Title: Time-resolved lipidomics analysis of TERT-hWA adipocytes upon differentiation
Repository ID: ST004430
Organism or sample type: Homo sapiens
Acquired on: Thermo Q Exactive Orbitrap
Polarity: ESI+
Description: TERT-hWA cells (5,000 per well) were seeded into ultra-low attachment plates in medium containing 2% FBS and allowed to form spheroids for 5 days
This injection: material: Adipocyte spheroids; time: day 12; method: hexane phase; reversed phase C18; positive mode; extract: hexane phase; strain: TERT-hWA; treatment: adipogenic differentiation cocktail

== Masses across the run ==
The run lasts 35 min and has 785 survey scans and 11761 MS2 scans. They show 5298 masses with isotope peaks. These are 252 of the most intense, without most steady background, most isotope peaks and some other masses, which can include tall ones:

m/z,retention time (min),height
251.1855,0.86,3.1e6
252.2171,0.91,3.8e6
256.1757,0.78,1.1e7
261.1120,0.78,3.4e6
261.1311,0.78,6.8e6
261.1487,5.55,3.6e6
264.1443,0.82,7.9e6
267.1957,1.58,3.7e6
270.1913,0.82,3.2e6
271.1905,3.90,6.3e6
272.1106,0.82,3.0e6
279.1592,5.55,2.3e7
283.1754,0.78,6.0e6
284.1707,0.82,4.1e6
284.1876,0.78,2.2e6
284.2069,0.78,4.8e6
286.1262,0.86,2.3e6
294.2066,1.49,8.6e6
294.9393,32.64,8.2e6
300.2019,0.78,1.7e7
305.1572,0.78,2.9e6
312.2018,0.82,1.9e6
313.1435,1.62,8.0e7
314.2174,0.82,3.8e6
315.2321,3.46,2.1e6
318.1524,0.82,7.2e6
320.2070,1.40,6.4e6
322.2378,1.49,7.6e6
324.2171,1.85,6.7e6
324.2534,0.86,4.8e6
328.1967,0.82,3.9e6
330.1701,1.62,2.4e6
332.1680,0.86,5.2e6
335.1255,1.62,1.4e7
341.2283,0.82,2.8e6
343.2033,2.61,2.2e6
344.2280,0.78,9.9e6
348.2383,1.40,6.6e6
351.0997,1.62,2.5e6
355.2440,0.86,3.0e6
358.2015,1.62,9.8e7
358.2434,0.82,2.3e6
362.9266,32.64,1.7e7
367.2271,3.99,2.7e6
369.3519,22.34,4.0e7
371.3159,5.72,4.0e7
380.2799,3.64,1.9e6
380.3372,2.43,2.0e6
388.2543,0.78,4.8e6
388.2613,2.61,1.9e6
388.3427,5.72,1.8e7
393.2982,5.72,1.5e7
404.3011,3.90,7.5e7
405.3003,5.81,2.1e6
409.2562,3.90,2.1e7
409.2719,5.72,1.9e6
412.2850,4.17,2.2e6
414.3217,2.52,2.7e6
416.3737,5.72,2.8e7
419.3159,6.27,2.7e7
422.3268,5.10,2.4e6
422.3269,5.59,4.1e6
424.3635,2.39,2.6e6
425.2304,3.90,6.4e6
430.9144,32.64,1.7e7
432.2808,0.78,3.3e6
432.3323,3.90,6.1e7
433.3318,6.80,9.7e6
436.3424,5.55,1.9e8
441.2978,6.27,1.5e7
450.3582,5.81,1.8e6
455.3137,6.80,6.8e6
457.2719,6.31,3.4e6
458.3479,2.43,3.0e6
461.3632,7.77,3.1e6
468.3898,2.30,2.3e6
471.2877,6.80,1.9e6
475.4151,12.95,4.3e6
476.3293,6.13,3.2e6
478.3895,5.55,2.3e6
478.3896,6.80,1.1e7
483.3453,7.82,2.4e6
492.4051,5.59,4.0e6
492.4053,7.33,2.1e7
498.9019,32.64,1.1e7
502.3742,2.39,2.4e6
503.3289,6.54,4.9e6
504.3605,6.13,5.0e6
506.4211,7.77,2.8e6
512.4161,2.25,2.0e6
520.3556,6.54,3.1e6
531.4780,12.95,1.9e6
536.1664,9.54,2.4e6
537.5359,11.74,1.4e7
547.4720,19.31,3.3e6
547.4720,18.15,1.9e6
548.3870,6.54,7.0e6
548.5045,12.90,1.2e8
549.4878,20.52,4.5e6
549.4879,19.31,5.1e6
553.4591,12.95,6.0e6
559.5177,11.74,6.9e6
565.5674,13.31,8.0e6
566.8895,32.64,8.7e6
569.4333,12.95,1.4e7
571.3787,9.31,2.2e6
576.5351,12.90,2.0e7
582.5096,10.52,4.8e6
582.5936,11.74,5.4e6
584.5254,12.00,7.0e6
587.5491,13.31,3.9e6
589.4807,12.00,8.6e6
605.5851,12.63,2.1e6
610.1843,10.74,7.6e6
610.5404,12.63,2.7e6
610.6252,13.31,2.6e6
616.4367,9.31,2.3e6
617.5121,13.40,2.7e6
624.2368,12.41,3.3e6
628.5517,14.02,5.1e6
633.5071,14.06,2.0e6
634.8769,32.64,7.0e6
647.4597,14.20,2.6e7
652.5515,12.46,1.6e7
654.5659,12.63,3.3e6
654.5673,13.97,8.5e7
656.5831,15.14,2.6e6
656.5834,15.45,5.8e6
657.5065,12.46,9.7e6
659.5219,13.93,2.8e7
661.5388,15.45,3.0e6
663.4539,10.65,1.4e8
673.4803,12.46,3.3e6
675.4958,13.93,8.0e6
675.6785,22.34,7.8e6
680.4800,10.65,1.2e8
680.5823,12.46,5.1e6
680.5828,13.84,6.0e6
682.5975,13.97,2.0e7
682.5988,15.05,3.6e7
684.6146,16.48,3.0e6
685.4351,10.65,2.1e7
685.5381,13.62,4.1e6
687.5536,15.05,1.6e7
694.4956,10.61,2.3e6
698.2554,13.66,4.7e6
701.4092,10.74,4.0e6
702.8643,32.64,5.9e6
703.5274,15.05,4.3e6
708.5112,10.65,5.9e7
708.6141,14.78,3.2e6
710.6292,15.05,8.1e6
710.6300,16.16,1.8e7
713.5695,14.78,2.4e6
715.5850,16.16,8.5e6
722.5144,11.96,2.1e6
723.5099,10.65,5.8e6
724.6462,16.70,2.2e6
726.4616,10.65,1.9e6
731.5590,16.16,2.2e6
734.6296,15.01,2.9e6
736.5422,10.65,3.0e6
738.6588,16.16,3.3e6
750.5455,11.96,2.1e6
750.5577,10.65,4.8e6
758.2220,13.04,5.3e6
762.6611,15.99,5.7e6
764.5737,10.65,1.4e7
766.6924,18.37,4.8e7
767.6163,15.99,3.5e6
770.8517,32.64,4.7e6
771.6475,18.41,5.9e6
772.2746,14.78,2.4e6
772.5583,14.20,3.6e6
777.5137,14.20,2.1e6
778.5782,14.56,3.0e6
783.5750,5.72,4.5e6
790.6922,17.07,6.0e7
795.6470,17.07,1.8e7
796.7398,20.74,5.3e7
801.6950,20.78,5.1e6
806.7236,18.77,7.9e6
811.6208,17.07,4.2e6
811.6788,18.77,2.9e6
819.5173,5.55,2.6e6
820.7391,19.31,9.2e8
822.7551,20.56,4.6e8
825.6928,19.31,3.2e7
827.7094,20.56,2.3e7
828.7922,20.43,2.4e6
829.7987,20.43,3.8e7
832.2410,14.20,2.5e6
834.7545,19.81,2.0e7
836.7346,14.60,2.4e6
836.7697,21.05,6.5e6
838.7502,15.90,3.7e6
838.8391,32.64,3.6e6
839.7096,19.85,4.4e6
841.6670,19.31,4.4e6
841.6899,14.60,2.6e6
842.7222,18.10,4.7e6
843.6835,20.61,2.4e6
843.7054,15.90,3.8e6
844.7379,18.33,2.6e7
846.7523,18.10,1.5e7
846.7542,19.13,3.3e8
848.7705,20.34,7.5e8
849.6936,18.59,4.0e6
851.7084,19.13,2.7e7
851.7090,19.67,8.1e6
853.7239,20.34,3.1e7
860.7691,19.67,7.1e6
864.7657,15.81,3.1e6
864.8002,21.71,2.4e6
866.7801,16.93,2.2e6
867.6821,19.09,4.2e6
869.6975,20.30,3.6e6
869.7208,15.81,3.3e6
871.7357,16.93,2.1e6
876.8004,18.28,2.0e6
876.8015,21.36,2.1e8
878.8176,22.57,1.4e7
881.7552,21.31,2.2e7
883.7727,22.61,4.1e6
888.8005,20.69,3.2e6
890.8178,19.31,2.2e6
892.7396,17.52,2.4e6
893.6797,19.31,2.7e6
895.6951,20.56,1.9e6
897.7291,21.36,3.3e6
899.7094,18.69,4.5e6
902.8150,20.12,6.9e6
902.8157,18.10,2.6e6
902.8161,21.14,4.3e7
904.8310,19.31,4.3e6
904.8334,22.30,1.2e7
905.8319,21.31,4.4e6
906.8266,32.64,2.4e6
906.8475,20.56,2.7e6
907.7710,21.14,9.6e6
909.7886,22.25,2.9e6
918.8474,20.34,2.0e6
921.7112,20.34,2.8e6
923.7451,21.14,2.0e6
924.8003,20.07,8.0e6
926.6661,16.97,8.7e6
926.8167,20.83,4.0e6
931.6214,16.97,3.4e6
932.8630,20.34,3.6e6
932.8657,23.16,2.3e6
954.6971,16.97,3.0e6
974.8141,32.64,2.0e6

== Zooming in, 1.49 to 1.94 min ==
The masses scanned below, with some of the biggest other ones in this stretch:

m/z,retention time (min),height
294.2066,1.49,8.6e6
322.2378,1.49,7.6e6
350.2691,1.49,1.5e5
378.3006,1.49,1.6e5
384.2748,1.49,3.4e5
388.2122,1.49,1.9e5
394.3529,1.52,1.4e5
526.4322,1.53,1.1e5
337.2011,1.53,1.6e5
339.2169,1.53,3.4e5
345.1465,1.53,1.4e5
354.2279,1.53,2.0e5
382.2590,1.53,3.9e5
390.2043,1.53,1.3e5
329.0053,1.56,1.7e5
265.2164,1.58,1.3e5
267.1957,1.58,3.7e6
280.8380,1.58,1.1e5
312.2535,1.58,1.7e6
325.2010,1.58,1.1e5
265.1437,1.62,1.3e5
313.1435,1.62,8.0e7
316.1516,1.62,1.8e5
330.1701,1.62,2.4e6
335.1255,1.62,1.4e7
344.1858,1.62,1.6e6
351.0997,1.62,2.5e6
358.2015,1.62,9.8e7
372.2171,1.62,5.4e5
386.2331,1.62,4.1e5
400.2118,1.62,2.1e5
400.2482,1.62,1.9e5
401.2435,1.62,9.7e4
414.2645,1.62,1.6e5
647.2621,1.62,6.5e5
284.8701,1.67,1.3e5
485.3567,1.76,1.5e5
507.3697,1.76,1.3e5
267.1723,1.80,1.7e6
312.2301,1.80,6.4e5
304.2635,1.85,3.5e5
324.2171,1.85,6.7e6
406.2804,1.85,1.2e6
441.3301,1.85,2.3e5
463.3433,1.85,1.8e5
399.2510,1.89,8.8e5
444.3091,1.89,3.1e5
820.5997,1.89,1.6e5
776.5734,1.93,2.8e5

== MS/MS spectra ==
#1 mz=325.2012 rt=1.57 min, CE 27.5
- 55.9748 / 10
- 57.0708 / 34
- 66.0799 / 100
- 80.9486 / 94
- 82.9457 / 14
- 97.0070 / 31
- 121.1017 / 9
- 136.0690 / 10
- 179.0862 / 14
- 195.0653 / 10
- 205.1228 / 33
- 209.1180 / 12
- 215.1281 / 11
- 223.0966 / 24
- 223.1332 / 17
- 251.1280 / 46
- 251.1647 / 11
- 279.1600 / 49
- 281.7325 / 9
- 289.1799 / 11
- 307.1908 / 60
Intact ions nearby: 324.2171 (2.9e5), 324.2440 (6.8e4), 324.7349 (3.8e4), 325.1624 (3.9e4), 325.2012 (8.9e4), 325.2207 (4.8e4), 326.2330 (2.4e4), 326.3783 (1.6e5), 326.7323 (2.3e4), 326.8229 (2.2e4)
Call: Tentative composition C18H29O5+. This spectrum alone may not be enough to confirm it. (p = 0.70) The spectrum may be mixed.
Peaks:
  m/z 57.0708 C4H9+
  m/z 121.1017 C9H13+
  m/z 195.0653 C10H11O4+ (C8H18O lost)
  m/z 205.1228 C13H17O2+ (C5H12O3 lost)
  m/z 209.1180 C12H17O3+ (C6H12O2 lost)
  m/z 215.1281 C11H19O4+ (C7H10O lost)
  m/z 223.0966 C12H15O4+ (C6H14O lost)
  m/z 223.1332 C13H19O3+ (C5H10O2 lost)
  m/z 251.1280 C14H19O4+ (C4H10O lost)
  m/z 251.1647 C15H23O3+ (C3H6O2 lost)
  m/z 279.1600 C16H23O4+ (C2H6O lost)
  m/z 289.1799 C18H25O3+ (2 H2O lost)
  m/z 307.1908 C18H27O4+ (H2O lost)

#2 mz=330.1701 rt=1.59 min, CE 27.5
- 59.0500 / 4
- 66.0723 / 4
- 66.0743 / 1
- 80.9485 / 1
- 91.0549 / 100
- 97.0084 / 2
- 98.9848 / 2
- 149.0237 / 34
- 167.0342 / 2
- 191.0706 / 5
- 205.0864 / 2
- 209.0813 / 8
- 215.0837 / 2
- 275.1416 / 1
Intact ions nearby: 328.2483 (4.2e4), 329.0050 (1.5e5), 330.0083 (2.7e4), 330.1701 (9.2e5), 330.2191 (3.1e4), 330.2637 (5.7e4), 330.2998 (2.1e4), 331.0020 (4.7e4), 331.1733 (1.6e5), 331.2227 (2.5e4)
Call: Composition C19H24NO4+; not identified further. (p = 0.99).
Peaks:
  m/z 59.0500 C3H7O+
  m/z 91.0549 C7H7+
  m/z 149.0237 C8H5O3+ (C11H19NO lost)
  m/z 191.0706 C11H11O3+ (C8H13NO lost)
  m/z 209.0813 C11H13O4+ (C8H11N lost)

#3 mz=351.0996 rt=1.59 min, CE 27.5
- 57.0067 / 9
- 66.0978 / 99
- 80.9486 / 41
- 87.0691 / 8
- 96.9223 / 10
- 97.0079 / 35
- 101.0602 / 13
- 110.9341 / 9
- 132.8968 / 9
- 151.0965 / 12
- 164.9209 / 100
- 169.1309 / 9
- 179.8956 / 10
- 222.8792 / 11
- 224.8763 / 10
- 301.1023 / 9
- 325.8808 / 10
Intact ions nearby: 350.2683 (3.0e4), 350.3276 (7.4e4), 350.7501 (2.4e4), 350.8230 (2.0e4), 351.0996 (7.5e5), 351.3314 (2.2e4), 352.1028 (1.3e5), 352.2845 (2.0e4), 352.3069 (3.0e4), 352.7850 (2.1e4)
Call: Elutes with scan 2, and together they fit one molecule, C19H20O4, as [M+NH4]+ there and [M+K]+ here. So this ion is probably C19H20KO4+.

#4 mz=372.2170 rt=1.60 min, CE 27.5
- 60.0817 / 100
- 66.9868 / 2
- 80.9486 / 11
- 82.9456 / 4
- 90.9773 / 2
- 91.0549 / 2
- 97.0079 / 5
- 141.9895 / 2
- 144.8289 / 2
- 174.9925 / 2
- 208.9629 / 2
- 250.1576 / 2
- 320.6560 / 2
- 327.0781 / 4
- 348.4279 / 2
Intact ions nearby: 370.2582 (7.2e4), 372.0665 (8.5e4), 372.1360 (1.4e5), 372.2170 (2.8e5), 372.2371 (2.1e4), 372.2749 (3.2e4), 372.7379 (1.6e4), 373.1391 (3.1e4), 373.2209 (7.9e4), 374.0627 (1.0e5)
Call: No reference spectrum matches. Candidate ion formulas, none certain: C22H30NO4+, score 0.42. Low-mass fragments fit 60.0817 C3H10N+. The spectrum may be mixed.

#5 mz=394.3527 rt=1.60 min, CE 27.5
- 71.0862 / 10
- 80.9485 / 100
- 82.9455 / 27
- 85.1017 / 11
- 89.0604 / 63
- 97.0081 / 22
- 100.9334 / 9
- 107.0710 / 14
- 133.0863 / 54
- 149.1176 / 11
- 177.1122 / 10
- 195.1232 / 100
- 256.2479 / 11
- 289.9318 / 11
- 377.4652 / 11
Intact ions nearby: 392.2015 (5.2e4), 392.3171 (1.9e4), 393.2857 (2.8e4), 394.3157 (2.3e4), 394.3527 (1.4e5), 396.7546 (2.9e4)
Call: C21H48NO5+; most likely C21H44O5 as [M+NH4]+. No structure assigned. This scan alone may not settle the call. (p = 0.85).
Candidates for C21H44O5 [M+NH4]+, with the chance of each:
  18% 2-[2-[2-(2-tridecoxyethoxy)ethoxy]ethoxy]ethanol, CCCCCCCCCCCCCOCCOCCOCCOCCO
  3% CCCCCCCCCCCC(C)OCCOCCOCCOCCO (in silico)
  79% not listed
Peaks:
  m/z 71.0862 C5H11+
  m/z 85.1017 C6H13+
  m/z 107.0710 C4H11O3+
  m/z 149.1176 C7H17O3+
  m/z 195.1232 C8H19O5+ (C13H29N lost)

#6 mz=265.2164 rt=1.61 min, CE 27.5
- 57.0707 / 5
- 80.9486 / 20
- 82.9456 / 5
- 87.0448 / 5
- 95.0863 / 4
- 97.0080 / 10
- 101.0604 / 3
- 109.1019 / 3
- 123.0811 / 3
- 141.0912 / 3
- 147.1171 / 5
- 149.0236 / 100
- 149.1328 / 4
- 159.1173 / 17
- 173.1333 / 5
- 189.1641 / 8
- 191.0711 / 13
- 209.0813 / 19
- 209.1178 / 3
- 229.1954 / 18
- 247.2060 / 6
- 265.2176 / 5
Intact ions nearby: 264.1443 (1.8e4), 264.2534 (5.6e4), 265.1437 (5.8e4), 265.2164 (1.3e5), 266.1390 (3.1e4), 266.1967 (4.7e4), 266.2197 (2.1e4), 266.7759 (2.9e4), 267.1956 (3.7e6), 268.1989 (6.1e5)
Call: Composition C17H29O2+; not identified further. This scan alone may not settle the call. Some main peaks are unassigned, so the spectrum may be mixed.

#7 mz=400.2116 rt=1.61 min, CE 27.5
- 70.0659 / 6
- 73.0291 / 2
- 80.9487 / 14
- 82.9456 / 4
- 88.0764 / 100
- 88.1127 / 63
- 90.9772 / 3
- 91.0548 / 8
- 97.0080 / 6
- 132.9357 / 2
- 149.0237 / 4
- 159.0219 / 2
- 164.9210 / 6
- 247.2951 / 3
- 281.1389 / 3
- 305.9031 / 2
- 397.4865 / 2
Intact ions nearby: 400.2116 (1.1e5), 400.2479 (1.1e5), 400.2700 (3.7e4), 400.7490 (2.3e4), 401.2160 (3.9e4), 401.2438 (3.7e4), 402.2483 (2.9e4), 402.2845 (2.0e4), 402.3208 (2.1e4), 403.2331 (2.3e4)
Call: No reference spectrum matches. Candidate ion formulas, none certain: C23H30NO5+, score 0.72. If C23H30NO5+: assigned ions: 91.0548 C7H7+, 88.1127 C5H14N+, 88.0764 C4H10NO+, 70.0659 C4H8N+. The spectrum may be mixed.

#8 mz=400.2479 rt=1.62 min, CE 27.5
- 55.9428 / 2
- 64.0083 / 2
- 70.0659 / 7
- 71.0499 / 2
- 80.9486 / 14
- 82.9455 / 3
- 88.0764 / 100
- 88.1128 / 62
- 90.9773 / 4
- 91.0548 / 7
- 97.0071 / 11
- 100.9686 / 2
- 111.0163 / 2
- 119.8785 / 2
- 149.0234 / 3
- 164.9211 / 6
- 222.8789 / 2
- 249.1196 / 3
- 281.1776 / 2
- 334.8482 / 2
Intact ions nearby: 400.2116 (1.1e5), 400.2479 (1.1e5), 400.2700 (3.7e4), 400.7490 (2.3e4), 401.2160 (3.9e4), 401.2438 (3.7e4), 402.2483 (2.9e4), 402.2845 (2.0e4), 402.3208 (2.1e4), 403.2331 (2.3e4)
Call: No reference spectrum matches. Candidate ion formulas, none certain: C24H34NO4+, score 0.64. If C24H34NO4+: peaks explained: 91.0548 C7H7+, 88.1128 C5H14N+, 88.0764 C4H10NO+, 70.0659 C4H8N+. The spectrum may be mixed.

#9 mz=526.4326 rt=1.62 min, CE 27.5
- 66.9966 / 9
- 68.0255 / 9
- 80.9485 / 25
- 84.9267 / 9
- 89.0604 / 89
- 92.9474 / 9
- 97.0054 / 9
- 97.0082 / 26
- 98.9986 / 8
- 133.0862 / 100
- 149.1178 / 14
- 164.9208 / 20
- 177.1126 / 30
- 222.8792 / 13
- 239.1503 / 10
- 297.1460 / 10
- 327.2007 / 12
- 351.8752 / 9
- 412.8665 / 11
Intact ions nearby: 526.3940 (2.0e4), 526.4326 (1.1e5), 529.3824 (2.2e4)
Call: C27H60NO8+; most likely C27H56O8 as [M+NH4]+. No structure assigned. (p = 0.83).
Candidates for C27H56O8 [M+NH4]+, with the chance of each:
  44% CCCCCCCCCCCCCOCCOCCOCCOCCOCCOCCOCCO
  8% CC(C)CCCCCCCCCCOCCOCCOCCOCCOCCOCCOCCO
  48% not listed
Peaks:
  m/z 149.1178 C7H17O3+
  m/z 239.1503 C10H23O6+

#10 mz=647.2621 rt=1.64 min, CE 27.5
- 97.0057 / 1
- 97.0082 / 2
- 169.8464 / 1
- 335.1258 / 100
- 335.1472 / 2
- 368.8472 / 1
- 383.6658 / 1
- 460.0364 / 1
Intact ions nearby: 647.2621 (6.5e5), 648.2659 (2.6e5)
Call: Comes out with scan 2, and together they fit one molecule, C19H20O4, as [M+NH4]+ there and [2M+Na]+ here. Tentatively Benzyl butyl phthalate, CCCCOC(=O)c1ccccc1C(=O)OCc1ccccc1 or a related isomer (C19H20O4, [2M+Na]+). Another ion of the same compound would help confirm this. (p = 0.54).
Peaks:
  m/z 335.1258 C19H20NaO4+

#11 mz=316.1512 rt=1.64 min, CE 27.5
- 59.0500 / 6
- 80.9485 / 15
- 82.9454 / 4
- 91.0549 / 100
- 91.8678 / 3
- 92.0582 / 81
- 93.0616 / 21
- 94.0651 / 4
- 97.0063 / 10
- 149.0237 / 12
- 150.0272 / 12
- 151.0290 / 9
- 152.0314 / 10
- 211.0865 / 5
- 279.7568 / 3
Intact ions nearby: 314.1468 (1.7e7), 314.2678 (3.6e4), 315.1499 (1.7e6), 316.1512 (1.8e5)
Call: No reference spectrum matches. Candidate ion formulas, none certain: C13H22N3O6+, score 0.22. Low-mass fragments fit 91.0549 C7H7+, 59.0500 C3H7O+. Possible markers: 91.0549 (benzyl or tropylium).

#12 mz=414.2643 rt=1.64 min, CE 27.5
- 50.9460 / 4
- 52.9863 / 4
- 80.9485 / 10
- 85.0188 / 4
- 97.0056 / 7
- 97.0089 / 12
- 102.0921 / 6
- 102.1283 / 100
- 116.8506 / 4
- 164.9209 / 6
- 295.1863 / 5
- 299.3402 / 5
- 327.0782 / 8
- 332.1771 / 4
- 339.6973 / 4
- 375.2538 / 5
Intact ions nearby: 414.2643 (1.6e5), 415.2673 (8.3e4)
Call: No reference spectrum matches. Candidate ion formulas, none certain: C25H36NO4+, score 0.36. Low-mass fragments fit 102.1283 C6H16N+, 102.0921 C5H12NO+.

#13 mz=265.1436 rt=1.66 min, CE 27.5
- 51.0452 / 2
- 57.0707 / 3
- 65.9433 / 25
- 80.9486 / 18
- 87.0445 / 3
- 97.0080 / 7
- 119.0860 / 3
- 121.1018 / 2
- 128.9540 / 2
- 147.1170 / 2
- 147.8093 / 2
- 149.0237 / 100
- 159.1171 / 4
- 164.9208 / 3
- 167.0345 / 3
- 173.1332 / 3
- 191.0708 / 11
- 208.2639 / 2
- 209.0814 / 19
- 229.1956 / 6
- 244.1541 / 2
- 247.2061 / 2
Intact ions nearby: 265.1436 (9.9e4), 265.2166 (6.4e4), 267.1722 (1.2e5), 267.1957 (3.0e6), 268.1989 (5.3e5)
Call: C15H21O4+; most likely C15H20O4 as [M+H]+. No structure assigned. (p = 0.97).
Peaks:
  m/z 149.0237 C8H5O3+ (C7H16O lost)
  m/z 191.0708 C11H11O3+ (C4H10O lost)
  m/z 209.0814 C11H13O4+ (C4H8 lost)

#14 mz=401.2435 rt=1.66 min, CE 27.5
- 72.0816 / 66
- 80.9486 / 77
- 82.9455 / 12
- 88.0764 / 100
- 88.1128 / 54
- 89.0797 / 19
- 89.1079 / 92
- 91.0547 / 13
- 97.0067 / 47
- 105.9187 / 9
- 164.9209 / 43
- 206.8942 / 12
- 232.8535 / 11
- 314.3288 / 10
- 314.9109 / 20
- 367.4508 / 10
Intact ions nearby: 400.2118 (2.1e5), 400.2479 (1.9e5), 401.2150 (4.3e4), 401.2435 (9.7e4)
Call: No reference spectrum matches. Formula: undetermined. Low-mass fragments fit 91.0547 C7H7+, 89.1079 C4H13N2+, 88.1128 C5H14N+, 88.0764 C4H10NO+, 72.0816 C4H10N+.

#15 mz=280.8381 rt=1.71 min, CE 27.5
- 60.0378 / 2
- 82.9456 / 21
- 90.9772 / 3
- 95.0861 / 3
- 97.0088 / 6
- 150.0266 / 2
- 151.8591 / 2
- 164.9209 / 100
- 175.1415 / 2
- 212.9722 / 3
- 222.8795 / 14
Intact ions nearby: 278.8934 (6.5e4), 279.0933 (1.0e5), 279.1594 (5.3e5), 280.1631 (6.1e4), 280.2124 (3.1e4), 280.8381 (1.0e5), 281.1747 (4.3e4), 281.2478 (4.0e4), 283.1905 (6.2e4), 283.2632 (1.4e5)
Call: Likely inorganic or metal-containing ion. (p = 0.80)

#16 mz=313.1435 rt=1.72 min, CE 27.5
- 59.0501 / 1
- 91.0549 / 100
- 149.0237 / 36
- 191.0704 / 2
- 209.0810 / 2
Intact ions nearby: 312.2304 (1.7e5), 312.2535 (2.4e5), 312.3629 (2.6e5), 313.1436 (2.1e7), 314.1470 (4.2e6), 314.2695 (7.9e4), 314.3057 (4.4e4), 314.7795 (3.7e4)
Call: Appears at about the same time as scan 10, and together they fit one molecule, C19H20O4, as [2M+Na]+ there and [M+H]+ here. Likely Benzyl butyl phthalate, CCCCOC(=O)c1ccccc1C(=O)OCc1ccccc1 or a close isomer (C19H20O4, [M+H]+). (p = 0.82).
Peaks:
  m/z 91.0549 C7H7+
  m/z 149.0237 C8H5O3+ (C11H16O lost)

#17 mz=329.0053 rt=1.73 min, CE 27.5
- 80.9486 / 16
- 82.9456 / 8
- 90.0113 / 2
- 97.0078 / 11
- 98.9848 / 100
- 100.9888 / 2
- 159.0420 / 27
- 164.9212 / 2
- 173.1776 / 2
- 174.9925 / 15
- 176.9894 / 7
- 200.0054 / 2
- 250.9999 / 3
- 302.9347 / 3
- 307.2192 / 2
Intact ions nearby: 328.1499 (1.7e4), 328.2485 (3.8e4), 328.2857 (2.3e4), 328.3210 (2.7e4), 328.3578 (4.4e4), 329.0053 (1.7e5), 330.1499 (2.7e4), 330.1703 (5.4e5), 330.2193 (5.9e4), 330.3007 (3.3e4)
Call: Tentative composition C9H19Cl3O4P+. The selected precursor is its M+2 isotope peak.

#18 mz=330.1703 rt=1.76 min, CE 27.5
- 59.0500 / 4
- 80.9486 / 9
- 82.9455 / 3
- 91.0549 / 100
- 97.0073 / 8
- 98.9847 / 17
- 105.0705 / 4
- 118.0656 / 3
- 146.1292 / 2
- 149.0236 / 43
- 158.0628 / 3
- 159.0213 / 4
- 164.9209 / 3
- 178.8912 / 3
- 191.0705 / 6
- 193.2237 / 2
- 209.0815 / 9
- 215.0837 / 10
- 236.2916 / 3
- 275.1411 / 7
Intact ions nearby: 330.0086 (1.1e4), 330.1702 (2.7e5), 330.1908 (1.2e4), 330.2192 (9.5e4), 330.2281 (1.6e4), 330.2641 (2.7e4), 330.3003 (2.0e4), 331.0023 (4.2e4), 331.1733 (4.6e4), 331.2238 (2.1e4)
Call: Appears at about the same time as scan 16, and the two masses fit one molecule, C19H20O4, as [M+H]+ there and [M+NH4]+ here. Likely Benzyl butyl phthalate, CCCCOC(=O)c1ccccc1C(=O)OCc1ccccc1 or a close isomer (C19H20O4, [M+NH4]+). (p = 0.80). Class: Benzene and substituted derivatives.
Peaks:
  m/z 91.0549 C7H7+
  m/z 105.0705 C8H9+
  m/z 149.0236 C8H5O3+ (C11H19NO lost)
  m/z 191.0705 C11H11O3+ (C8H13NO lost)
  m/z 209.0815 C11H13O4+ (C8H11N lost)

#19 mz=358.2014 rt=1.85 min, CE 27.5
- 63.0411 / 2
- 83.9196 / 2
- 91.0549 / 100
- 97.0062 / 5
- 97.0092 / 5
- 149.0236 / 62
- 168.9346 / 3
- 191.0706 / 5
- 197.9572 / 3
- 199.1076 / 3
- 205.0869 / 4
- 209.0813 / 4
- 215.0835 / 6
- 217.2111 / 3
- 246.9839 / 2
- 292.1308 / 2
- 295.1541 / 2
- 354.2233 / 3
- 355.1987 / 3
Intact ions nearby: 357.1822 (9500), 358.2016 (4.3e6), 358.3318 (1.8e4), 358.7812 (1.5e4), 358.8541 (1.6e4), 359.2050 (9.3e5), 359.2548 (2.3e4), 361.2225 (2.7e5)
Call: Tentative composition C21H28NO4+. This scan alone may not settle the call. (p = 0.82).
Peaks:
  m/z 91.0549 C7H7+
  m/z 149.0236 C8H5O3+
  m/z 191.0706 C11H11O3+ (C10H17NO lost)
  m/z 205.0869 C12H13O3+ (C9H15NO lost)
  m/z 209.0813 C11H13O4+ (C10H15N lost)

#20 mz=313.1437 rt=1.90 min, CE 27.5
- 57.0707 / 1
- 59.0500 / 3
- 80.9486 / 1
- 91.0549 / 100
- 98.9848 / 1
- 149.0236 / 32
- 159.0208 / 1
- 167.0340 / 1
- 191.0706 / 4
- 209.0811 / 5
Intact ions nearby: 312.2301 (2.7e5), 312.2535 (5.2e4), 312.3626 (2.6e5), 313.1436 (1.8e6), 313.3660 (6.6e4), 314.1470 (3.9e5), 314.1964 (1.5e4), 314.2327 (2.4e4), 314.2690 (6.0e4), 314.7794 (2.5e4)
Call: This mass peaks at the same time as that of scan 10, and the two masses fit one molecule, C19H20O4, as [2M+Na]+ there and [M+H]+ here. Likely Benzyl butyl phthalate, CCCCOC(=O)c1ccccc1C(=O)OCc1ccccc1 or a close isomer (C19H20O4, [M+H]+). (p = 0.83). Class: Benzene and substituted derivatives.
Peaks:
  m/z 91.0549 C7H7+
  m/z 149.0236 C8H5O3+ (C11H16O lost)
  m/z 191.0706 C11H11O3+ (C8H10O lost)
  m/z 209.0811 C11H13O4+ (C8H8 lost)

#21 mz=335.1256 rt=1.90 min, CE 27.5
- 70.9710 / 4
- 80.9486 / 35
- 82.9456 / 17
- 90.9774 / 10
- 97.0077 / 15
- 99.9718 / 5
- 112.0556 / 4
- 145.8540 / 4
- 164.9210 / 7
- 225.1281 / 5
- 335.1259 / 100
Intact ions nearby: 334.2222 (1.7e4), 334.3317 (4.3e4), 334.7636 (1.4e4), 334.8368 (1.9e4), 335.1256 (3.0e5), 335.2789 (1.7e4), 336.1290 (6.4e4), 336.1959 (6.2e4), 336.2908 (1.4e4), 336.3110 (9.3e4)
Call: Elutes with scan 16, and together they fit one molecule, C19H20O4, as [M+H]+ there and [M+Na]+ here. So this ion is probably C19H20NaO4+.

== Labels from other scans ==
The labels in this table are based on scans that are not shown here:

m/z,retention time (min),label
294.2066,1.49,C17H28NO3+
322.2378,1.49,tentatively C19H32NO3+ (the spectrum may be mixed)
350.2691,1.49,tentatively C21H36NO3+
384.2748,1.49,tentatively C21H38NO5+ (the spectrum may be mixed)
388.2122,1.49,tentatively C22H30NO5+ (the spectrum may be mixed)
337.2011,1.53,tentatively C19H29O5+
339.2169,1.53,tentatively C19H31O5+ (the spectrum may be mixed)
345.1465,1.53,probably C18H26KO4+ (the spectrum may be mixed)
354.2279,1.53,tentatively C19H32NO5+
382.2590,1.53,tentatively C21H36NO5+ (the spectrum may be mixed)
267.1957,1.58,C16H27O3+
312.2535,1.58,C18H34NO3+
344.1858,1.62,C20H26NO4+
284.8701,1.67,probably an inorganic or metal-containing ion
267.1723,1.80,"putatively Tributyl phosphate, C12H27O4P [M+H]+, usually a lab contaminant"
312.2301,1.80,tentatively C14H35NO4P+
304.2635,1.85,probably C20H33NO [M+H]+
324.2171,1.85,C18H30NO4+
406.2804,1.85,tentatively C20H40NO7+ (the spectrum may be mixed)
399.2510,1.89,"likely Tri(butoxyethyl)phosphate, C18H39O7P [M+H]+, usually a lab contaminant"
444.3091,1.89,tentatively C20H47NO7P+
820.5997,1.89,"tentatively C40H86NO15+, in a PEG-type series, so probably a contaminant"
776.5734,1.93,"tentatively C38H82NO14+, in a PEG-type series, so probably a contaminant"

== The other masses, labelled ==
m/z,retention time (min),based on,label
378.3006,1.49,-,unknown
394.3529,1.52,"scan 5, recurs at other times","probably C21H44O5 [M+NH4]+ (perhaps background, or a peak's tail)"
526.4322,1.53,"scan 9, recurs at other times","probably C27H56O8 [M+NH4]+ (perhaps background, or a peak's tail)"
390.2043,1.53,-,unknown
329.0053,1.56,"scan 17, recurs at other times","perhaps an isotope peak of C9H19Cl3O4P+ (perhaps background, or a peak's tail)"
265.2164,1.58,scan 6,probably C17H29O2+ (the spectrum may be mixed)
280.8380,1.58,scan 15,probably an inorganic or metal-containing ion
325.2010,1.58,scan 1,tentatively C18H29O5+ (the spectrum may be mixed)
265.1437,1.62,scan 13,probably C15H20O4 [M+H]+
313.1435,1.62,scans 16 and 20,"likely Benzyl butyl phthalate or an isomer, C19H20O4 [M+H]+, usually a lab contaminant"
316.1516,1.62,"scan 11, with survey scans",probably an isotope peak of 313.1435
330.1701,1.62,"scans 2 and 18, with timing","probably [M+NH4]+ of the molecule that gives 313.1435 (likely Benzyl butyl phthalate or an isomer), usually a lab contaminant"
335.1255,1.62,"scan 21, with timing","probably [M+Na]+ of the molecule that gives 313.1435 (likely Benzyl butyl phthalate or an isomer), usually a lab contaminant"
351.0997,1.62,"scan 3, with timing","probably [M+K]+ of the molecule that gives 313.1435 (likely Benzyl butyl phthalate or an isomer), usually a lab contaminant"
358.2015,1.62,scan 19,tentatively C21H28NO4+
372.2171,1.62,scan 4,unknown
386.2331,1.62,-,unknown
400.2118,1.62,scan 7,unknown
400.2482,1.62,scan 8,unknown
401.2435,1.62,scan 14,unknown
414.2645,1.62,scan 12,unknown
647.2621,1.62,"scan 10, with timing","probably [2M+Na]+ of the molecule that gives 313.1435 (likely Benzyl butyl phthalate or an isomer), usually a lab contaminant"
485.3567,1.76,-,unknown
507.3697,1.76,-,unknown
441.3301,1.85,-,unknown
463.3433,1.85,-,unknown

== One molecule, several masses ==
- At 1.62 min, 5 masses probably come from one molecule, likely Benzyl butyl phthalate or an isomer (C19H20O4), usually a lab contaminant: 313.1435 [M+H]+, 335.1255 [M+Na]+, 330.1701 [M+NH4]+, 351.0997 [M+K]+ and 647.2621 [2M+Na]+.